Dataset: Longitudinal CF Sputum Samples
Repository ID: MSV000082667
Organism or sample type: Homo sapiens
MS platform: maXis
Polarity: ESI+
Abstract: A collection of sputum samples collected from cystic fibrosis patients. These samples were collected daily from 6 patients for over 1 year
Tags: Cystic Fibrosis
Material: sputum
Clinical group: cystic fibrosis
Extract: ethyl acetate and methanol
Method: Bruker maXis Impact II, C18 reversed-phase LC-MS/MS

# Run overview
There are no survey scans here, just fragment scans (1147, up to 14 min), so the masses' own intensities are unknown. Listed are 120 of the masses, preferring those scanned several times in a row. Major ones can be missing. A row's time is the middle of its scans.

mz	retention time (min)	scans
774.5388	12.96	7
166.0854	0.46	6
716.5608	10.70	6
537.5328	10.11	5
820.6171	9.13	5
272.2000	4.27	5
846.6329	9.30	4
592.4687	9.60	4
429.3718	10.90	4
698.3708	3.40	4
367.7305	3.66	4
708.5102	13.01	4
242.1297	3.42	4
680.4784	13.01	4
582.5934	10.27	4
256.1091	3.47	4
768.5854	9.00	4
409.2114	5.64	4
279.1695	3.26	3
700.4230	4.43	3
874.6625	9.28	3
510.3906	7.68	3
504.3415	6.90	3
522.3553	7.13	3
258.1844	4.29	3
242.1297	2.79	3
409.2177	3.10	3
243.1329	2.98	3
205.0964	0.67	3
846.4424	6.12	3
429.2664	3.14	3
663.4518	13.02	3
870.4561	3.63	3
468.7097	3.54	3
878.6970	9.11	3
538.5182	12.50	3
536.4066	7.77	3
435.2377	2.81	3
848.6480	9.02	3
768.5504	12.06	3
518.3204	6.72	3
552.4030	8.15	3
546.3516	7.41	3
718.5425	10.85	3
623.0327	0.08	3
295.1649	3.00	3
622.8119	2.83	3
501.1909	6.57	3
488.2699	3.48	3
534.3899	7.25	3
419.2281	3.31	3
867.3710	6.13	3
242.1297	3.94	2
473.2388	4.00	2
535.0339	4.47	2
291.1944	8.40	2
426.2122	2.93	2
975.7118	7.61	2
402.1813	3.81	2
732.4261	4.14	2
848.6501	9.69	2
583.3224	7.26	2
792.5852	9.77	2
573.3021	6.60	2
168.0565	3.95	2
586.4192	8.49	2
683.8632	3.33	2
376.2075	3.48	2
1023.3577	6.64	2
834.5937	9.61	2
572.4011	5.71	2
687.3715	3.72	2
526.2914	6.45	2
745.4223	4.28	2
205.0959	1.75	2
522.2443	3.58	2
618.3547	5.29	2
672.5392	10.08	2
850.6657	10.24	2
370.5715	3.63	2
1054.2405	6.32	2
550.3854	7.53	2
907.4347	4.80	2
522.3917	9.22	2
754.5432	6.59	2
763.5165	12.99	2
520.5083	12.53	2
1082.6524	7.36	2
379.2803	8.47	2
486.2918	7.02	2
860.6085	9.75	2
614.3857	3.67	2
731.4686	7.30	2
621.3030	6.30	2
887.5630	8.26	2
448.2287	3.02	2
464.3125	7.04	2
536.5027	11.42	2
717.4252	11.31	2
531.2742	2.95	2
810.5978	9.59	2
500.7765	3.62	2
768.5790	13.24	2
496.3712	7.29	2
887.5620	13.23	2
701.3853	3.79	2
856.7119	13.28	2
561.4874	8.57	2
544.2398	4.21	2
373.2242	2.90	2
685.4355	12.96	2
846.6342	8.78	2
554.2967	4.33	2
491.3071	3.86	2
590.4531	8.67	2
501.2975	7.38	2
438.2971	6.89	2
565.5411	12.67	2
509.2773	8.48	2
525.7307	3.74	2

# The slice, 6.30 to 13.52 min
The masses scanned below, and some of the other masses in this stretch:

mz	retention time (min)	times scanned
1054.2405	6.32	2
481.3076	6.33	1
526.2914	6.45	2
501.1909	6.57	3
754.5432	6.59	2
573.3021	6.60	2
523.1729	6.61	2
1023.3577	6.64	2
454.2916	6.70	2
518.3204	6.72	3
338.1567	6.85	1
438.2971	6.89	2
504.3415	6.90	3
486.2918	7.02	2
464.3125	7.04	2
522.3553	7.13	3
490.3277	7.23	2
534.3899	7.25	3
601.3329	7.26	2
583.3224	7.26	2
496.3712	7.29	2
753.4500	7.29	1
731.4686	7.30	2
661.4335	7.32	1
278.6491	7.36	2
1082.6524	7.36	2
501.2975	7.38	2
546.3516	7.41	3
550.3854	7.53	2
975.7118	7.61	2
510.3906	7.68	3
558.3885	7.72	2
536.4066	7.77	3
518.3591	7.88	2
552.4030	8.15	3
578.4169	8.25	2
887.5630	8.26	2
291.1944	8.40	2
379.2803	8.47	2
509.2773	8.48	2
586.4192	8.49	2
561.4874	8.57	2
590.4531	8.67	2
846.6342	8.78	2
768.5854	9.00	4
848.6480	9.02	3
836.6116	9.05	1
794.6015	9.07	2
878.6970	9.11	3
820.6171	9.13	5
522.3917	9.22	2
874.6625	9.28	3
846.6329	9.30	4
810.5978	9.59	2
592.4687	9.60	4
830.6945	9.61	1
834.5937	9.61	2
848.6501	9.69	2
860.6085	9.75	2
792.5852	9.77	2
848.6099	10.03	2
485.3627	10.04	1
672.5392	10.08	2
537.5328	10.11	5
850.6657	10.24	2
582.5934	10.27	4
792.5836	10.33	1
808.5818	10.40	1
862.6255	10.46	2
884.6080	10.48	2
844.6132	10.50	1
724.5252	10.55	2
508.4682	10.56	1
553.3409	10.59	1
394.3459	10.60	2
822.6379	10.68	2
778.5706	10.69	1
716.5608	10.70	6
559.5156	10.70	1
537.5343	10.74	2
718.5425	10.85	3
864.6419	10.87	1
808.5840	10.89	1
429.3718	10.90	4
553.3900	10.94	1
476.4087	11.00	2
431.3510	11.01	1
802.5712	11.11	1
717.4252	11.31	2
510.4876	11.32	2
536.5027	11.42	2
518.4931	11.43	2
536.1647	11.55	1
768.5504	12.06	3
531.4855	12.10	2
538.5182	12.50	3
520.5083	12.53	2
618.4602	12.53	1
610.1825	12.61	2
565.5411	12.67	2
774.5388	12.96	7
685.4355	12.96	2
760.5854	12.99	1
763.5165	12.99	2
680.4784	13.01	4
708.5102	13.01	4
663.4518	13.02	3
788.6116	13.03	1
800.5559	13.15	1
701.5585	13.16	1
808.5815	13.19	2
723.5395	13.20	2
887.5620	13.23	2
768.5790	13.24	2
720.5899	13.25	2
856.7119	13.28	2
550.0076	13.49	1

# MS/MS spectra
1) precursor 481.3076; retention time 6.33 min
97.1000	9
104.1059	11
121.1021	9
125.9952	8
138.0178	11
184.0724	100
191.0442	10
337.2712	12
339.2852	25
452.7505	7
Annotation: Small ions: 104.1059 C5H14NO+, 97.1000 C7H13+.

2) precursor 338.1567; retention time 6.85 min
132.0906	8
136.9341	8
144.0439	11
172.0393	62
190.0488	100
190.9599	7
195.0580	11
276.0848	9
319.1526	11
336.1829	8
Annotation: Not annotated.

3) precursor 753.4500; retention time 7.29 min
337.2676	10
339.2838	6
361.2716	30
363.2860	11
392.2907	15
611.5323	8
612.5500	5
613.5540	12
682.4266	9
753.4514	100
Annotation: Likely formula C38H62N6O8 ([M+Na]+, ion C38H62N6NaO8+). Confidence 0.86. Class: Polypeptides. This ion alone may not settle the call.
Peaks:
  m/z 753.4514 C38H62N6NaO8+ precursor
  m/z 361.2716 C23H37O3+

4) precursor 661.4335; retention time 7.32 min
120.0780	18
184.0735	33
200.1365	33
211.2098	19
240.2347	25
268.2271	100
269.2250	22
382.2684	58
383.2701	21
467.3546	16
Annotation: Unknown.

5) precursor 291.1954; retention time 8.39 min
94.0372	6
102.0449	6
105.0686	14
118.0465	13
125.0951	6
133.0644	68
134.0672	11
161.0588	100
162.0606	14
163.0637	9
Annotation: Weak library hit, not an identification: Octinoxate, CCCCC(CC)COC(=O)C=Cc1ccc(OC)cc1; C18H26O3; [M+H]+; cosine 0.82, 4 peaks. Tentative formulas, best first: C18H27O3+, score 0.73. If C18H27O3+: fragments: 161.0588 C10H9O2+, 133.0644 C9H9O+, 125.0951 C8H13O+, 105.0686 C8H9+.

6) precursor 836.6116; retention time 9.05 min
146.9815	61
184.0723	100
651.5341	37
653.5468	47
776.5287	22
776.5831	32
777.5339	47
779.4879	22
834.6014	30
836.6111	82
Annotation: Probably PC 40:5, C48H86NO8P, as [M+H]+.

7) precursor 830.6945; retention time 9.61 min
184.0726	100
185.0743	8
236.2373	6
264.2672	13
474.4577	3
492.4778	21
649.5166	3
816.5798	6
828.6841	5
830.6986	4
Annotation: Lipid: PC O-40:1 (C48H96NO7P, [M+H]+). Sum composition; the individual chains are not resolved.
Peaks:
  m/z 830.6986 C48H97NO7P+ precursor
  m/z 264.2672 C18H34N+
  m/z 184.0726 C5H15NO4P+

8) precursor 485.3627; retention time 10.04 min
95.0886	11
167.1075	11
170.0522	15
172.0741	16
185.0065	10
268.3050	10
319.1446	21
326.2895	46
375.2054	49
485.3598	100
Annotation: No confident match or formula.

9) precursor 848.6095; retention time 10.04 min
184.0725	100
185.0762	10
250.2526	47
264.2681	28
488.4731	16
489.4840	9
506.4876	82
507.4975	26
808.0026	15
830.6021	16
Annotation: Best ion formula, uncertain: C49H87NO8P+.
Peaks:
  m/z 830.6021 C49H85NO7P+ loss of H2O
  m/z 506.4876 C33H64NO2+
  m/z 264.2681 C18H34N+
  m/z 250.2526 C17H32N+
  m/z 184.0725 C5H15NO4P+

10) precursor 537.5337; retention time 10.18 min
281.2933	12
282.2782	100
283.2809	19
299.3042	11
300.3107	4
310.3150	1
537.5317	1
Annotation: Tentatively N-[2-(hexadecanoylamino)ethyl]hexadecanamide, CCCCCCCCCCCCCCCC(=O)NCCNC(=O)CCCCCCCCCCCCCCC or a related isomer (C34H68N2O2, [M+H]+). Confidence 0.68. Class: Fatty Acyls.
Peaks:
  m/z 537.5317 C34H69N2O2+ precursor
  m/z 299.3042 C18H39N2O+
  m/z 282.2782 C18H36NO+
  m/z 281.2933 C18H37N2+

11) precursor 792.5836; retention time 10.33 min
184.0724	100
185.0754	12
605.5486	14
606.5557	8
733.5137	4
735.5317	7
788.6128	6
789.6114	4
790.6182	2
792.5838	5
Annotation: A weak lead: PC O-38:6, C46H82NO7P, [M+H]+. This scan alone may not settle the call. Confidence 0.65.
Peaks:
  m/z 792.5838 C46H83NO7P+ precursor
  m/z 733.5137 C43H74O7P+ loss of C3H9N
  m/z 605.5486 C39H73O4+
  m/z 184.0724 C5H15NO4P+

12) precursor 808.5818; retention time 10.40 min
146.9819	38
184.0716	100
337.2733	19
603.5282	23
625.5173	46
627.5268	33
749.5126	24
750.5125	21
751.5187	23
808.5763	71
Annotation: Probably PC 38:5, C46H82NO8P, as [M+H]+. Confidence 0.88.
Peaks:
  m/z 808.5763 C46H83NO8P+ precursor
  m/z 750.5125 C43H75O8P+•
  m/z 625.5173 C41H69O4+
  m/z 603.5282 C39H71O4+
  m/z 337.2733 C21H37O3+
  m/z 184.0716 C5H15NO4P+

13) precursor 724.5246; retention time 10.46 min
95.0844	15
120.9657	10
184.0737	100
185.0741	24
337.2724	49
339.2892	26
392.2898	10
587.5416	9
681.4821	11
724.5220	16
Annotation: Best ion formula, uncertain: C41H75NO7P+.
Peaks:
  m/z 724.5220 C41H75NO7P+ precursor
  m/z 681.4821 C39H70O7P+ loss of C2H5N
  m/z 392.2898 C20H43NO4P+
  m/z 339.2892 C24H37N+•
  m/z 337.2724 C21H37O3+
  m/z 95.0844 C7H11+

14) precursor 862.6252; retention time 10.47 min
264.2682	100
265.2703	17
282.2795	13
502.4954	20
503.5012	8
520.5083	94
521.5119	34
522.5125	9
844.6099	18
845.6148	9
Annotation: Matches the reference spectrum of Hex2Cer 18:1;O2/16:0: C46H87NO13, ion [M+H]+. Double-bond positions are not determined. Class: dihexosylceramide.
Peaks:
  m/z 520.5083 C34H66NO2+
  m/z 502.4954 C34H64NO+
  m/z 264.2682 C18H34N+

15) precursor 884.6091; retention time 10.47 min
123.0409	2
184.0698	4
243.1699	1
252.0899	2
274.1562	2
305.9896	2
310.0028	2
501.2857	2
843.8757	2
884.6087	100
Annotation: Appears at about the same time as scan 14, and together they fit one molecule, C46H87NO13, as [M+H]+ there and [M+Na]+ here. Without that clue: Best ion formula, uncertain: C52H87NO8P+. This scan alone may not settle the call.

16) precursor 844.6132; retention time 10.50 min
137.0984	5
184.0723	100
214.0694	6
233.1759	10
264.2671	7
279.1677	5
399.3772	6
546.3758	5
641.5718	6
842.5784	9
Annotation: Best ion formula, uncertain: C48H88NNaO7P+. Confidence 0.82. Class: Glycerophospholipids. This scan alone may not settle the call.
Peaks:
  m/z 264.2671 C18H34N+

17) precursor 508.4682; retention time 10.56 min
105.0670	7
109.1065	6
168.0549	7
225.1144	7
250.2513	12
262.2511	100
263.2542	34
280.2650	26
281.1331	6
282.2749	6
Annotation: Best ion formula, uncertain: C32H62NO3+. This scan alone may not settle the call. Confidence 0.67.
Peaks:
  m/z 262.2511 C18H32N+
  m/z 250.2513 C17H32N+

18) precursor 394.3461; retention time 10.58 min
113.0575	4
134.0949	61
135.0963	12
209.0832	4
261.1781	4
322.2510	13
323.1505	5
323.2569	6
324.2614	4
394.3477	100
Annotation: Tentative formulas, best first: C28H44N+, score 0.47. Small ions: 134.0949 C9H12N+.

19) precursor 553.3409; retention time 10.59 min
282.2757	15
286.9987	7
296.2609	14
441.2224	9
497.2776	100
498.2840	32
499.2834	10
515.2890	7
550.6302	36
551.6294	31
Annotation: Likely formula C32H51O4P ([M+Na]+, ion C32H51NaO4P+). This ion alone may not settle the call. Confidence 0.71.
Peaks:
  m/z 498.2840 C28H44NaO4P+•
  m/z 497.2776 C28H43NaO4P+ loss of C4H8

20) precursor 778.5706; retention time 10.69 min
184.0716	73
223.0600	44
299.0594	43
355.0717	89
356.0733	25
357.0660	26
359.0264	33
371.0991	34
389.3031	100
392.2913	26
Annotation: Best ion formula, uncertain: C45H81NO7P+. This scan alone may not settle the call.

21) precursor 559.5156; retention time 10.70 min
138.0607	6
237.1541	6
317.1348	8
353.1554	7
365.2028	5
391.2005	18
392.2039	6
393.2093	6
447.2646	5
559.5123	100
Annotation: Best ion formula, uncertain: C34H68N2NaO2+. This ion alone may not settle the call.

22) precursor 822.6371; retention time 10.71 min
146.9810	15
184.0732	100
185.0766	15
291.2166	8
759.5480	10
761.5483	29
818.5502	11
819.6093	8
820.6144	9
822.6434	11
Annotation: Probably PC O-40:5, C48H88NO7P, as [M+H]+. Confidence 0.90.
Peaks:
  m/z 184.0732 C5H15NO4P+

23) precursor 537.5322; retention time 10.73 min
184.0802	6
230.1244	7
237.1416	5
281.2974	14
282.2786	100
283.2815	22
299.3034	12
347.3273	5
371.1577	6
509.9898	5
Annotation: Tentatively N-[2-(hexadecanoylamino)ethyl]hexadecanamide, CCCCCCCCCCCCCCCC(=O)NCCNC(=O)CCCCCCCCCCCCCCC or a related isomer (C34H68N2O2, [M+H]+). This scan alone may not settle the call. Confidence 0.59.
Peaks:
  m/z 299.3034 C18H39N2O+
  m/z 282.2786 C18H36NO+

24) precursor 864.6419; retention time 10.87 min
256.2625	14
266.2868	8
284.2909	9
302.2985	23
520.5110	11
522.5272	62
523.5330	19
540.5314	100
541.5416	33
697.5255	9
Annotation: A weak lead: Hex2Cer 34:0;O2, C46H89NO13, [M+H]+. Confidence 0.62.
Peaks:
  m/z 540.5314 C34H70NO3+
  m/z 256.2625 C16H34NO+

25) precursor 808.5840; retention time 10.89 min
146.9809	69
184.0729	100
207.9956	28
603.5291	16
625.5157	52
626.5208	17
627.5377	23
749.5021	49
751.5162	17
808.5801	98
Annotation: Probably PC 38:5, C46H82NO8P, as [M+H]+. Confidence 0.77.
Peaks:
  m/z 808.5801 C46H83NO8P+ precursor
  m/z 603.5291 C39H71O4+
  m/z 184.0729 C5H15NO4P+

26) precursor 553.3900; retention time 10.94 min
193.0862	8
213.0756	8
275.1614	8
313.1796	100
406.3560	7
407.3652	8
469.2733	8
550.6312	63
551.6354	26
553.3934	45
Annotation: Best ion formula, uncertain: C30H58NaO5S+. This scan alone may not settle the call. Confidence 0.69.
Peaks:
  m/z 407.3652 C25H52NaS+
  m/z 313.1796 C15H30NaO3S+
Structure candidates for C30H58O5S [M+Na]+, most likely first:
  Didodecyl 3,3'-sulphinylbispropionate, CCCCCCCCCCCCOC(=O)CC[S+]([O-])CCC(=O)OCCCCCCCCCCCC (24%)
  none of these (76%)

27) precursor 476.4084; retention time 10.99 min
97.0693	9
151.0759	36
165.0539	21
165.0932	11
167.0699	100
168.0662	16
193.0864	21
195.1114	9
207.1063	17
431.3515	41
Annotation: Ion formula C30H54NO3+; adduct and structure open. Confidence 0.93.
Peaks:
  m/z 431.3515 C28H47O3+ loss of C2H7N
  m/z 167.0699 C9H11O3+
  m/z 165.0539 C9H9O3+

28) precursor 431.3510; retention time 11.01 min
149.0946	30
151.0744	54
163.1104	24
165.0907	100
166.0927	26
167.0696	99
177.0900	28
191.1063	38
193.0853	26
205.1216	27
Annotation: Best ion formula, uncertain: C28H47O3+. This scan alone may not settle the call. Confidence 0.81.
Peaks:
  m/z 205.1216 C13H17O2+
  m/z 193.0853 C11H13O3+
  m/z 191.1063 C12H15O2+
  m/z 177.0900 C11H13O2+
  m/z 167.0696 C9H11O3+
  m/z 165.0907 C10H13O2+
  m/z 163.1104 C11H15O+
  m/z 151.0744 C9H11O2+
  m/z 149.0946 C10H13O+

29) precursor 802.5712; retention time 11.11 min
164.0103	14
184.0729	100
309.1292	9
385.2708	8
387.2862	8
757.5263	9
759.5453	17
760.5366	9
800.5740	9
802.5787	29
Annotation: Best ion formula, uncertain: C45H82NNaO7P+. Confidence 0.88. Class: Glycerophospholipids. This ion alone may not settle the call.
Peaks:
  m/z 759.5453 C43H79NNaO6P+•

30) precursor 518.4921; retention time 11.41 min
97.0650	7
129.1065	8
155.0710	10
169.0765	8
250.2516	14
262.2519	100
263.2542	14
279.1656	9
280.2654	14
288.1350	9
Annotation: Ion formula C34H64NO2+; adduct and structure open. Confidence 0.98.
Peaks:
  m/z 262.2519 C18H32N+
  m/z 250.2516 C17H32N+
  m/z 97.0650 C6H9O+

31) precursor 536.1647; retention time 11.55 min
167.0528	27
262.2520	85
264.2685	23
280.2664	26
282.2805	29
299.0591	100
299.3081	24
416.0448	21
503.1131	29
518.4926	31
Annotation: Reads as siloxane background ion. This scan alone may not settle the call. Confidence 0.93.

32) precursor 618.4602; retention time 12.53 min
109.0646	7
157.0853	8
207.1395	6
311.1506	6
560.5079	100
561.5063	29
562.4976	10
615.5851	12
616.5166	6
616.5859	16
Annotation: Small ions: 157.0853 C8H13O3+, 109.0646 C7H9O+.

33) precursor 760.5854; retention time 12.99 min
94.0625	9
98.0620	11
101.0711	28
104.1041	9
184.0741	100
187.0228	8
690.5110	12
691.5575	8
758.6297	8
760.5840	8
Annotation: Likely formula C42H82NO8P ([M+H]+, ion C42H83NO8P+). Confidence 0.77. Class: Glycerophospholipids.
Peaks:
  m/z 760.5840 C42H83NO8P+ precursor
  m/z 691.5575 C39H80O7P+ loss of C3H3NO

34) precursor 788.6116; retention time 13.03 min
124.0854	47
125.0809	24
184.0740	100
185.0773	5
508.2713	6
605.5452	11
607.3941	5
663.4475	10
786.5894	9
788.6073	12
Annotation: Lipid PC 36:1 (C44H86NO8P, [M+H]+); chains and positions are not fixed. Confidence 0.91.
Peaks:
  m/z 788.6073 C44H87NO8P+ precursor
  m/z 605.5452 C39H73O4+

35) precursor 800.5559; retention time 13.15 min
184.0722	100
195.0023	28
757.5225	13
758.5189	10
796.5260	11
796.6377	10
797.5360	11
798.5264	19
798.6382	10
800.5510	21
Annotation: Best ion formula, uncertain: C47H79NO7P+. Confidence 0.74. Class: Glycerophospholipids.
Peaks:
  m/z 800.5510 C47H79NO7P+ precursor
  m/z 758.5189 C45H75O7P+•
  m/z 184.0722 C5H15NO4P+

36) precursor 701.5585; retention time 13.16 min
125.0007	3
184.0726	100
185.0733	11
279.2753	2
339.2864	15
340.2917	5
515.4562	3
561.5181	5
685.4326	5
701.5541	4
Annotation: Level 3: SM 34:2;O2 | C39H77N2O6P | [M+H]+.
Peaks:
  m/z 701.5541 C39H78N2O6P+ precursor
  m/z 339.2864 C21H39O3+
  m/z 184.0726 C5H15NO4P+

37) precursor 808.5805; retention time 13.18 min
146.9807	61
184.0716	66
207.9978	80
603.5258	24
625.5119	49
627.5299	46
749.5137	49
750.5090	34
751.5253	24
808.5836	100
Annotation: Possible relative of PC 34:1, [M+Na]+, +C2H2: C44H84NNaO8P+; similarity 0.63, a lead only.

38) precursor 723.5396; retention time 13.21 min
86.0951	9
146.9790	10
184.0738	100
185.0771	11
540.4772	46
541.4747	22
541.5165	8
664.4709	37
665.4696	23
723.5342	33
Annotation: Appears at about the same time as scan 36, and the two masses fit one molecule, C39H77N2O6P, as [M+H]+ there and [M+Na]+ here. From this scan alone: A weak lead: SM 36:5;O2, C41H75N2O6P, [M+H]+. This scan alone may not settle the call. Confidence 0.69.
Peaks:
  m/z 723.5342 C41H76N2O6P+ precursor
  m/z 541.4747 C40H61+
  m/z 86.0951 C5H12N+

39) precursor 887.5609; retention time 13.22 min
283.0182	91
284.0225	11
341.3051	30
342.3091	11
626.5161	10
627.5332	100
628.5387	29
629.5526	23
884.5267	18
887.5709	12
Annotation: A weak lead: PI 36:1, C45H85O13P, [M+Na]+. This scan alone may not settle the call. Confidence 0.69.
Peaks:
  m/z 627.5332 C41H71O4+

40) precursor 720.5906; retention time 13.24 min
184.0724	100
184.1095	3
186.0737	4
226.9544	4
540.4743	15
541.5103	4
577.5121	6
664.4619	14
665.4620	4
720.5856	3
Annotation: Probably PC O-32:0, C40H82NO7P, as [M+H]+. Confidence 0.72.
Peaks:
  m/z 720.5856 C40H83NO7P+ precursor
  m/z 184.0724 C5H15NO4P+

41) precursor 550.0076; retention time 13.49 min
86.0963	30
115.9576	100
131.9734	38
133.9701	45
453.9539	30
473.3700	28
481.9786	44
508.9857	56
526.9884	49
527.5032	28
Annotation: Reads as inorganic or metal-containing ion. This scan alone may not settle the call. Confidence 0.75.

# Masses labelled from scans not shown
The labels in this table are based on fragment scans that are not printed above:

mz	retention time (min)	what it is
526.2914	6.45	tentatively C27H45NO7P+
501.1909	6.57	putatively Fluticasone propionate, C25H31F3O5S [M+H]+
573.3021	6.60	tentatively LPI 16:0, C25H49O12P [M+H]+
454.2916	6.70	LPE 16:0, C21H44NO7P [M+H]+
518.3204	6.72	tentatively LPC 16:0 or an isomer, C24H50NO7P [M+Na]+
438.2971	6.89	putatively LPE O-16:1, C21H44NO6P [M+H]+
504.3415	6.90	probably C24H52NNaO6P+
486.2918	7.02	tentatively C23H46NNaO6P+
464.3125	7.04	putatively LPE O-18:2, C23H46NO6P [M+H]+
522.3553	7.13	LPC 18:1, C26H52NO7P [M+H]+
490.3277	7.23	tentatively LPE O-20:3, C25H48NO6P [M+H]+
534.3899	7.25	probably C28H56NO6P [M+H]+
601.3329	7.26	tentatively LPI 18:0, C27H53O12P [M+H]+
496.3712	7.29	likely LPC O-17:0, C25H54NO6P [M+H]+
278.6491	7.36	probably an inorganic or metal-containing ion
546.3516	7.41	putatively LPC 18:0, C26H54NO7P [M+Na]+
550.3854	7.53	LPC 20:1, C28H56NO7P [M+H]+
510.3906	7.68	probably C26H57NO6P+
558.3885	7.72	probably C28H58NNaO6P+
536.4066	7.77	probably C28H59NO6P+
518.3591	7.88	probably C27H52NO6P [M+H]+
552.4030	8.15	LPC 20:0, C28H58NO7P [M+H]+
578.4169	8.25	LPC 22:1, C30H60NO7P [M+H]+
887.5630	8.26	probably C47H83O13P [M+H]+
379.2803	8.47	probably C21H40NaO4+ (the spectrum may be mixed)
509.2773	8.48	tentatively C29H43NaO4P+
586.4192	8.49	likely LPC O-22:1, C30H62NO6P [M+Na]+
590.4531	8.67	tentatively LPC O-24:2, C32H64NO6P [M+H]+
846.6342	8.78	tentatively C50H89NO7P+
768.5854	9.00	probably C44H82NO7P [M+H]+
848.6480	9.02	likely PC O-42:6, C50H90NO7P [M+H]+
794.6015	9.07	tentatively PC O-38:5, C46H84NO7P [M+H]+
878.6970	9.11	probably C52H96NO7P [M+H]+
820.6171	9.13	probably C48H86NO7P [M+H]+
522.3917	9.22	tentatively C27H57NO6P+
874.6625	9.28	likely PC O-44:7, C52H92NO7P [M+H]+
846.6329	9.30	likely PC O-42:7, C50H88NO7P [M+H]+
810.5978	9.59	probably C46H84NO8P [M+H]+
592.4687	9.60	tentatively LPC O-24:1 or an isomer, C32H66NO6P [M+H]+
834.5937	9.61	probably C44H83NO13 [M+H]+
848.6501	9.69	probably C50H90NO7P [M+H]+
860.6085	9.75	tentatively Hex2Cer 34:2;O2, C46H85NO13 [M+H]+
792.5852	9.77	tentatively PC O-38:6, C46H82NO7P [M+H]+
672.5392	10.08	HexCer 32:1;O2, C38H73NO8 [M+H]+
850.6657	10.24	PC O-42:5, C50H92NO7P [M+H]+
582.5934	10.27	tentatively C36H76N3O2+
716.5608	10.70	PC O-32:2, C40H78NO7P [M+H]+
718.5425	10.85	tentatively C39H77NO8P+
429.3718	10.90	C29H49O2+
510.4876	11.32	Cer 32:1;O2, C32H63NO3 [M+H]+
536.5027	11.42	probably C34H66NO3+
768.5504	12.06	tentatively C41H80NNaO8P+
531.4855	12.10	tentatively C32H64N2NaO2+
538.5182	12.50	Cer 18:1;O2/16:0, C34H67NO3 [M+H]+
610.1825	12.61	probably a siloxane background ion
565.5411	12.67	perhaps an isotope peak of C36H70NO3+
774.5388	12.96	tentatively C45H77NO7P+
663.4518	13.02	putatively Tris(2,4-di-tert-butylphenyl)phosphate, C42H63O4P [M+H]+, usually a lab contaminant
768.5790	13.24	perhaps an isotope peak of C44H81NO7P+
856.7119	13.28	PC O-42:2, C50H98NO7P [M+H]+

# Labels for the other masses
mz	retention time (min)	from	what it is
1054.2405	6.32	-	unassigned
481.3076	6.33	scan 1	unassigned
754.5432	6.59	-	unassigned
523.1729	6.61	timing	probably [M+Na]+ of the molecule that gives 501.1909 (putatively Fluticasone propionate)
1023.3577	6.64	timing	probably [2M+Na]+ of the molecule that gives 501.1909 (putatively Fluticasone propionate)
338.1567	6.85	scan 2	unassigned
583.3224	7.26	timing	probably [M+H-H2O]+ of the molecule that gives 601.3329 (tentatively LPI 18:0)
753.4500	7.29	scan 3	probably C38H62N6O8 [M+Na]+
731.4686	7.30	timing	probably [M+H]+ of the molecule that gives 753.4500 (C38H62N6O8)
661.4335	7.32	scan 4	unassigned
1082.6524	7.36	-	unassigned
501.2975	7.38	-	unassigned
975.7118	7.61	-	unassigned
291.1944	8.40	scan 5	unassigned
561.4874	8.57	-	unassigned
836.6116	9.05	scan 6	likely PC 40:5, C48H86NO8P [M+H]+
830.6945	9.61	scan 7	PC O-40:1, C48H96NO7P [M+H]+
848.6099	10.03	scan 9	tentatively C49H87NO8P+
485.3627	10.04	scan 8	unassigned
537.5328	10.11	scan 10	tentatively N-[2-(hexadecanoylamino)ethyl]hexadecanamide or an isomer, C34H68N2O2 [M+H]+, usually a lab contaminant
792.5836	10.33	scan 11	tentatively PC O-38:6, C46H82NO7P [M+H]+
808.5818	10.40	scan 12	likely PC 38:5, C46H82NO8P [M+H]+
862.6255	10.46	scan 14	putatively Hex2Cer 18:1;O2/16:0, C46H87NO13 [M+H]+
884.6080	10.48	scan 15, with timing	tentatively C52H87NO8P+, though it may just be [M+Na]+ of the molecule that gives 862.6255 (putatively Hex2Cer 18:1;O2/16:0)
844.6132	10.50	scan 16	tentatively C48H88NNaO7P+
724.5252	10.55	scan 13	tentatively C41H75NO7P+
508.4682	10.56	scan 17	tentatively C32H62NO3+
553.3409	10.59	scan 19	probably C32H51O4P [M+Na]+
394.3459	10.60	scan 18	unassigned
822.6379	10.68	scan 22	likely PC O-40:5, C48H88NO7P [M+H]+
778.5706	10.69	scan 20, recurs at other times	tentatively C45H81NO7P+ (perhaps background, or a peak's tail)
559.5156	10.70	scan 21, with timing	probably [M+Na]+ of the molecule that gives 537.5343 (tentatively N-[2-(hexadecanoylamino)ethyl]hexadecanamide or an isomer), usually a lab contaminant
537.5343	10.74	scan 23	tentatively N-[2-(hexadecanoylamino)ethyl]hexadecanamide or an isomer, C34H68N2O2 [M+H]+, usually a lab contaminant
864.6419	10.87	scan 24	tentatively Hex2Cer 34:0;O2, C46H89NO13 [M+H]+
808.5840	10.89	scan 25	likely PC 38:5, C46H82NO8P [M+H]+
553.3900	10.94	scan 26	tentatively C30H58NaO5S+
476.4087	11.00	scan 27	C30H54NO3+
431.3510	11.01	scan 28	tentatively C28H47O3+
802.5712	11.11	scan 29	tentatively C45H82NNaO7P+
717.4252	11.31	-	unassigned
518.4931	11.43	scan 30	C34H64NO2+
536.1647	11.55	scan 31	probably a siloxane background ion
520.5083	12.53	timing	probably [M+H-H2O]+ of the molecule that gives 538.5182 (Cer 18:1;O2/16:0)
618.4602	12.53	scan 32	unassigned
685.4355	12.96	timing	probably [M+Na]+ of the molecule that gives 663.4518 (putatively Tris(2,4-di-tert-butylphenyl)phosphate), usually a lab contaminant
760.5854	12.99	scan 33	probably C42H82NO8P [M+H]+
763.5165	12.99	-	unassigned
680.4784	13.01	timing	probably [M+NH4]+ of the molecule that gives 663.4518 (putatively Tris(2,4-di-tert-butylphenyl)phosphate), usually a lab contaminant
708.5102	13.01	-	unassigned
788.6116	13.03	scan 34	PC 36:1, C44H86NO8P [M+H]+
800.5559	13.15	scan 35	tentatively C47H79NO7P+
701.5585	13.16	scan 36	SM 34:2;O2, C39H77N2O6P [M+H]+
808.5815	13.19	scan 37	unassigned
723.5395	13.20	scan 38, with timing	tentatively SM 36:5;O2, C41H75N2O6P [M+H]+, though it may just be [M+Na]+ of the molecule that gives 701.5585 (SM 34:2;O2)
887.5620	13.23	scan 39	tentatively PI 36:1, C45H85O13P [M+Na]+
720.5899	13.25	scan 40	likely PC O-32:0, C40H82NO7P [M+H]+
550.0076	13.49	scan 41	probably an inorganic or metal-containing ion

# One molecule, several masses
- At 6.57 min, 3 masses probably come from one molecule, putatively Fluticasone propionate (C25H31F3O5S): 501.1909 [M+H]+, 523.1729 [M+Na]+ and 1023.3577 [2M+Na]+.
- At 7.26 min, 2 masses probably come from one molecule, tentatively LPI 18:0 (C27H53O12P): 601.3329 [M+H]+ and 583.3224 [M+H-H2O]+.
- At 7.29 min, 2 masses probably come from one molecule, C38H62N6O8: 753.4500 [M+Na]+ and 731.4686 [M+H]+.
- At 10.74 min, 2 masses probably come from one molecule, tentatively N-[2-(hexadecanoylamino)ethyl]hexadecanamide or an isomer (C34H68N2O2), usually a lab contaminant: 537.5343 [M+H]+ and 559.5156 [M+Na]+.
- At 12.50 min, 2 masses probably come from one molecule, Cer 18:1;O2/16:0 (C34H67NO3): 538.5182 [M+H]+ and 520.5083 [M+H-H2O]+.
- At 13.02 min, 3 masses probably come from one molecule, putatively Tris(2,4-di-tert-butylphenyl)phosphate (C42H63O4P), usually a lab contaminant: 663.4518 [M+H]+, 685.4355 [M+Na]+ and 680.4784 [M+NH4]+.